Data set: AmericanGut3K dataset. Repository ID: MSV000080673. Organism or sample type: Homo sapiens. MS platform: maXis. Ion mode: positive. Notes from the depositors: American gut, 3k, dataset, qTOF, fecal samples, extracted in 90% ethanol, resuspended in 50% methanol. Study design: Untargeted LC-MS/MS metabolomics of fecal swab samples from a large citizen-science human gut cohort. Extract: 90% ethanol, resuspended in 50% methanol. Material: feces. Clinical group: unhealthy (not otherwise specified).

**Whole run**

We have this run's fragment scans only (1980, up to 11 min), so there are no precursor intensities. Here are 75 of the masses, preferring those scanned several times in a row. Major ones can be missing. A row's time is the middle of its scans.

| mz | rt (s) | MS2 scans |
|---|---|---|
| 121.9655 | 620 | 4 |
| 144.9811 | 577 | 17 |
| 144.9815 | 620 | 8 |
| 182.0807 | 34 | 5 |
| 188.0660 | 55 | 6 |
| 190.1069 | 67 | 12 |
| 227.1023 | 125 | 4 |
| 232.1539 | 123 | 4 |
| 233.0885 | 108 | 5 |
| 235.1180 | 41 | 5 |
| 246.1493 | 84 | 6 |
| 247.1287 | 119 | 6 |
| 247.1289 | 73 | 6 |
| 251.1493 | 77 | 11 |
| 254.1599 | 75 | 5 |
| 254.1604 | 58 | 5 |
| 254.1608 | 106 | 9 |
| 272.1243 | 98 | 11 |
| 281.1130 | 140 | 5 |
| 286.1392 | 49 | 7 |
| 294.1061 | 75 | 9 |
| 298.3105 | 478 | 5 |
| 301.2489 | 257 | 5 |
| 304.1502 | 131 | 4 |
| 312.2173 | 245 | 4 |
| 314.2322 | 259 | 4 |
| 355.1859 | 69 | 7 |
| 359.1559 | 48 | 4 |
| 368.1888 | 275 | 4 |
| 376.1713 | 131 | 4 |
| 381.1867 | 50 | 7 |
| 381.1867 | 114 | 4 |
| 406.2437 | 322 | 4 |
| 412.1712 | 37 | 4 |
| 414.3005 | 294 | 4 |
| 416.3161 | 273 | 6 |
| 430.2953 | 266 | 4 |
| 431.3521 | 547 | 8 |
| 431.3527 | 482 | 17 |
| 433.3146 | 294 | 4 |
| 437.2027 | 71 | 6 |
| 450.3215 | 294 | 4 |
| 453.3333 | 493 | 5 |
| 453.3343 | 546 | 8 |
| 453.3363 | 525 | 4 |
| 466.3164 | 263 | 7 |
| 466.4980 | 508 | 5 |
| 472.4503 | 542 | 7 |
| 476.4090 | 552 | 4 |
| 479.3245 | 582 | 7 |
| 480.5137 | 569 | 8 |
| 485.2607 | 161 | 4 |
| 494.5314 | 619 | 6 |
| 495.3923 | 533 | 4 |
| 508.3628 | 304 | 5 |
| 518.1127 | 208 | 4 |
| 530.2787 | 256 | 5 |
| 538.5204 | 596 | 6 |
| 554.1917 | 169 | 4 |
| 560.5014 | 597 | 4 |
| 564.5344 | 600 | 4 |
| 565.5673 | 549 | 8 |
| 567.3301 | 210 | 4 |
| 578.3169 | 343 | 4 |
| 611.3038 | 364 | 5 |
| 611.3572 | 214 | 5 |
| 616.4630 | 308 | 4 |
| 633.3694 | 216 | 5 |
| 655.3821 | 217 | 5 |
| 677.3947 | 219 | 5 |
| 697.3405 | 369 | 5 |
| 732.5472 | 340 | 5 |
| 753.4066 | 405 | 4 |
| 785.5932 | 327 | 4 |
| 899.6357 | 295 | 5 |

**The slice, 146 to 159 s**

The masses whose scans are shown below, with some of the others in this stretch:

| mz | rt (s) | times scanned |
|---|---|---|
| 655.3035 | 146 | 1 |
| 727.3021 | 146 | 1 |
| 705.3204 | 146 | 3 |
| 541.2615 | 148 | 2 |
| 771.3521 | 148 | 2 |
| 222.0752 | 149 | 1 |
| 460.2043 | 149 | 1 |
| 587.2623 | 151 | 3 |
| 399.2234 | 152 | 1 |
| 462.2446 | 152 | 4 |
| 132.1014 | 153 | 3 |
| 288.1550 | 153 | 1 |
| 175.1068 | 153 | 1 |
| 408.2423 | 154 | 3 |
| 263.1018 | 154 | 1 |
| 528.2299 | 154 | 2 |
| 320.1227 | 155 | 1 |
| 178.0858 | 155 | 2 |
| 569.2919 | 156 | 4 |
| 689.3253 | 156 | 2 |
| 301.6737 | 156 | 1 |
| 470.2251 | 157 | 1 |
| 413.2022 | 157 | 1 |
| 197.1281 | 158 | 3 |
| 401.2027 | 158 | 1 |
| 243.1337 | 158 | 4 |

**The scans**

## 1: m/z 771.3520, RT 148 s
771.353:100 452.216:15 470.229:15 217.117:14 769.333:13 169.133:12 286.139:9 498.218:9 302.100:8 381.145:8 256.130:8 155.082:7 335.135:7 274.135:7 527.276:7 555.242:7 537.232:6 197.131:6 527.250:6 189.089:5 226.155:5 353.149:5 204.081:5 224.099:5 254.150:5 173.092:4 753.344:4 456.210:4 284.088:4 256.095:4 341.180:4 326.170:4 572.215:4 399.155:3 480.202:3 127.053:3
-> Low-mass fragments fit 169.133 C9H17N2O+, 127.053 C10H7+. No confident formula. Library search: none.

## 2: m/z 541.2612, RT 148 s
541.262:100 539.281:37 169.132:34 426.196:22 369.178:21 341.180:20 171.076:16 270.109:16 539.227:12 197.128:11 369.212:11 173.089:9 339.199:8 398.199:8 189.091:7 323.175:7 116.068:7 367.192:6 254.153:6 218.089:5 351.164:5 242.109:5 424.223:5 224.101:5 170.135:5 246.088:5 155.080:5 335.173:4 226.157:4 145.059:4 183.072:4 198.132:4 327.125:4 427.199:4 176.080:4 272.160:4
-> C23H37N6O9+; most likely C23H36N6O9 as [M+H]+. No structure assigned. Likely class: Polypeptides. This scan alone may not settle the call.

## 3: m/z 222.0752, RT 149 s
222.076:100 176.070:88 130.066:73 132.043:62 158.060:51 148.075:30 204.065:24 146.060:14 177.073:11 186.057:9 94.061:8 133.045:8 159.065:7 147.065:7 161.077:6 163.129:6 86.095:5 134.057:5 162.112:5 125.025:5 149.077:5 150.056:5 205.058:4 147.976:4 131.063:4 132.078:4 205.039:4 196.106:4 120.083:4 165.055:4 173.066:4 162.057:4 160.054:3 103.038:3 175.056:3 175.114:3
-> C11H12NO4+; most likely C11H11NO4 as [M+H]+. No structure assigned.

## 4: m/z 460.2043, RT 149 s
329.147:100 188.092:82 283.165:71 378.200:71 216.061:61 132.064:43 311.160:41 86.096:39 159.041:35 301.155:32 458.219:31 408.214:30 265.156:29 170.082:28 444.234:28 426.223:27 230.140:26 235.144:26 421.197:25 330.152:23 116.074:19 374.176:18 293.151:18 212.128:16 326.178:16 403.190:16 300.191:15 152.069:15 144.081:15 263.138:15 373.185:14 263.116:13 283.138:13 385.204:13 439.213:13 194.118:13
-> Low-mass fragments fit 132.064 C5H10NO3+, 86.096 C5H12N+. No confident formula. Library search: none.

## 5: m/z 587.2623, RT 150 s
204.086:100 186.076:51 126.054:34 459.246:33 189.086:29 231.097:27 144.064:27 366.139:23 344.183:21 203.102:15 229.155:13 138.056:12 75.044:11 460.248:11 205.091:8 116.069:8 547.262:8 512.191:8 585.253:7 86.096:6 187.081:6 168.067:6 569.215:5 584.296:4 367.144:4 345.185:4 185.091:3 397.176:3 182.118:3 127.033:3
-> Low-mass fragments fit 144.064 C6H10NO3+, 116.069 C5H10NO2+, 86.096 C5H12N+, 75.044 C3H7O2+. No confident formula. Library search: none.

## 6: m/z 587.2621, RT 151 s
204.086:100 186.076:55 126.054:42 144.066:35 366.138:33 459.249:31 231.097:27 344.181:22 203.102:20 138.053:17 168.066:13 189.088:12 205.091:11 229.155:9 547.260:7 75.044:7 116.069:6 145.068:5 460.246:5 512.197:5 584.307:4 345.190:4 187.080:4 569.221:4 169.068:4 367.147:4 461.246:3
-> Low-mass fragments fit 168.066 C8H10NO3+, 144.066 C6H10NO3+, 75.044 C3H7O2+. No confident formula. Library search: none.

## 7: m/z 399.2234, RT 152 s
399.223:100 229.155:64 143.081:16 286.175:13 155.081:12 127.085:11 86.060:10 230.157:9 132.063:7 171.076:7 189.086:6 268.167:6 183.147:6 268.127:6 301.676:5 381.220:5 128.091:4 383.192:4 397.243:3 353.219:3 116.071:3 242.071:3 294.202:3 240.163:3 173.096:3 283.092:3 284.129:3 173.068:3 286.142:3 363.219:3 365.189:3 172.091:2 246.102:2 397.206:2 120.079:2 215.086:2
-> C18H31N4O6+; most likely C18H30N4O6 as [M+H]+. No structure assigned.
Chance of each structure for C18H30N4O6 [M+H]+: 11% CCC(C)C(NC(=O)C1CCCN1C(=O)C1CC(O)CN1C(=O)CN)C(=O)O (in silico); 4% CCC(C)C(NC(=O)C1CCCN1C(=O)C(CCC(N)=O)NC(C)=O)C(=O)O (in silico); 85% other

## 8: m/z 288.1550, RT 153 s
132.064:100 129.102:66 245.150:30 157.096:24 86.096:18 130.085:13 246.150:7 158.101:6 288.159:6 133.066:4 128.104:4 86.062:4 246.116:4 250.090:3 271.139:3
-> C12H22N3O5+; most likely C12H21N3O5 as [M+H]+. No structure assigned. Likely class: Carboxylic acids and derivatives.

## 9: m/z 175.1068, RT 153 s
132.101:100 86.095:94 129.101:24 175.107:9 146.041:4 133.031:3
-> C7H15N2O3+; most likely C7H14N2O3 as [M+H]+. No structure assigned. Likely class: Carboxylic acids and derivatives.
Chance of each structure for C7H14N2O3 [M+H]+: 43% CC(C)CC(NC(N)=O)C(=O)O; 9% 2-(carbamoylamino)-3-methylpentanoic acid, CCC(C)C(NC(N)=O)C(=O)O; 48% other

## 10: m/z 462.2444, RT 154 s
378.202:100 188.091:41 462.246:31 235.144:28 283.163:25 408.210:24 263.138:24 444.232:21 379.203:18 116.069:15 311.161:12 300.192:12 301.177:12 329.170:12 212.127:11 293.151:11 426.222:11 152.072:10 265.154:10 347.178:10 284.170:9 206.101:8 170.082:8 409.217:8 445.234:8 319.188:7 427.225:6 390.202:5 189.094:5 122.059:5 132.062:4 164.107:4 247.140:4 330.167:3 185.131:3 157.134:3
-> Losses from the precursor: H2O to 444.232, 2 H2O to 426.222, 3 H2O to 408.210, C6H10O5 to 300.192. C20H36N3O9+; most likely C20H35N3O9 as [M+H]+. No structure assigned.
Chance of each structure for C20H35N3O9 [M+H]+: 11% CC(C)CC(NC(=O)C(C)NCC(=O)C(O)C(O)C(O)CO)C(=O)N1CCCC1C(=O)O (in silico); 4% CCC(C)C(NC(=O)C(C)NCC(=O)C(O)C(O)C(O)CO)C(=O)N1CCCC1C(=O)O (in silico); 85% other

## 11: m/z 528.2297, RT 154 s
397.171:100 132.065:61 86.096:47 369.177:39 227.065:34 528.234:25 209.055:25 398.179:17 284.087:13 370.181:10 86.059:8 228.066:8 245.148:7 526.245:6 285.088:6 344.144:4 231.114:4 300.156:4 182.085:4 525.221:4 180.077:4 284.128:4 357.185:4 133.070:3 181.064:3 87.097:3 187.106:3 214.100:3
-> Low-mass fragments fit 132.065 C5H10NO3+, 86.096 C5H12N+, 86.059 C4H8NO+. No confident formula. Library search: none.

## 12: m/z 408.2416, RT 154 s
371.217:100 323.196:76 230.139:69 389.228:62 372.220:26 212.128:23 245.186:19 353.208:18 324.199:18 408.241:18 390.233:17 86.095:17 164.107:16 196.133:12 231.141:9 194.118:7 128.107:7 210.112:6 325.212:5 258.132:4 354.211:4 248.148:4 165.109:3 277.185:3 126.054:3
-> Low-mass fragments fit 164.107 C10H14NO+, 86.095 C5H12N+. No confident formula. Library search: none.

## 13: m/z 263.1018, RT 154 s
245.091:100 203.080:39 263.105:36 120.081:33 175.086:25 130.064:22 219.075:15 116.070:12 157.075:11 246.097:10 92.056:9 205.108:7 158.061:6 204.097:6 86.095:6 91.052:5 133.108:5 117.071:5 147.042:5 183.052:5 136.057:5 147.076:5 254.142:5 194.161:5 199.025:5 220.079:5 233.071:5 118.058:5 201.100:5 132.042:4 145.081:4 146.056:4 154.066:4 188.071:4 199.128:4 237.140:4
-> Losses from the precursor: H2O to 245.091, C2H4O2 to 203.080. [M+H]+ of C13H14N2O4; a weak lead is O=C(O)CC1NC(=O)C(Cc2ccccc2)NC1=O or something close to it. Likely class: Carboxylic acids and derivatives.

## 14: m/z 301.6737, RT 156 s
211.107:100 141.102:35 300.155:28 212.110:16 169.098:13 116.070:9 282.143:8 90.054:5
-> Low-mass fragments fit 90.054 C3H8NO2+. No confident formula. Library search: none.

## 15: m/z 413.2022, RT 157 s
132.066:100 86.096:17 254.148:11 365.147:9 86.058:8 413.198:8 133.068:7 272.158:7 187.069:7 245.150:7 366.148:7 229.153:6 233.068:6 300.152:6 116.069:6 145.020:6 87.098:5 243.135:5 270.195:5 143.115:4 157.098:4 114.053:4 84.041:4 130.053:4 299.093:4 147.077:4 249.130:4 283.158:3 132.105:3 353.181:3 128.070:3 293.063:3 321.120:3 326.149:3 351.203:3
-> Low-mass fragments fit 132.066 C5H10NO3+, 86.096 C5H12N+. No confident formula. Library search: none.

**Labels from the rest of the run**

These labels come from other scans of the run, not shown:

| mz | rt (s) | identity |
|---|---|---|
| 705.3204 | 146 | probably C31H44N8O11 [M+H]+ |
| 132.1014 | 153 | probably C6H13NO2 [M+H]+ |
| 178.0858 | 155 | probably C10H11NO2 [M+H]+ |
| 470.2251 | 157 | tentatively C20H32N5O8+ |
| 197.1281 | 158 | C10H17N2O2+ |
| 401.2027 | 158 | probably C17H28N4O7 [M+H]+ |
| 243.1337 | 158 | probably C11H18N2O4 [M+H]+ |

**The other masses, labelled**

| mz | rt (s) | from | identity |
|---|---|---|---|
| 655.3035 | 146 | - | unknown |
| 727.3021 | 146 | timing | probably [M+Na]+ of the molecule that gives 705.3204 (C31H44N8O11) |
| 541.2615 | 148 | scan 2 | probably C23H36N6O9 [M+H]+ |
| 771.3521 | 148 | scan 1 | unknown |
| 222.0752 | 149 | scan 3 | probably C11H11NO4 [M+H]+ |
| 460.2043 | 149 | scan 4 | unknown |
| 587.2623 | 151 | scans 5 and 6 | unknown |
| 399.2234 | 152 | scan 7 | probably C18H30N4O6 [M+H]+ |
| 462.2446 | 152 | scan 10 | probably C20H35N3O9 [M+H]+ |
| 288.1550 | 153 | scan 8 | probably C12H21N3O5 [M+H]+ |
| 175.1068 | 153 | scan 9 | probably C7H14N2O3 [M+H]+ |
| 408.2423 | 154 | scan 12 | unknown |
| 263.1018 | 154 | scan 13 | tentatively O=C(O)CC1NC(=O)C(Cc2ccccc2)NC1=O or an isomer, C13H14N2O4 [M+H]+ |
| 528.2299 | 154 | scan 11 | unknown |
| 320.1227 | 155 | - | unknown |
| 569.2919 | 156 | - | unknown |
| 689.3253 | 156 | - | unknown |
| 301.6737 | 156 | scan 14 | unknown |
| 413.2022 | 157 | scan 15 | unknown |

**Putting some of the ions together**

- At 146 s, 2 masses probably come from one molecule, C31H44N8O11: 705.3204 [M+H]+ and 727.3021 [M+Na]+.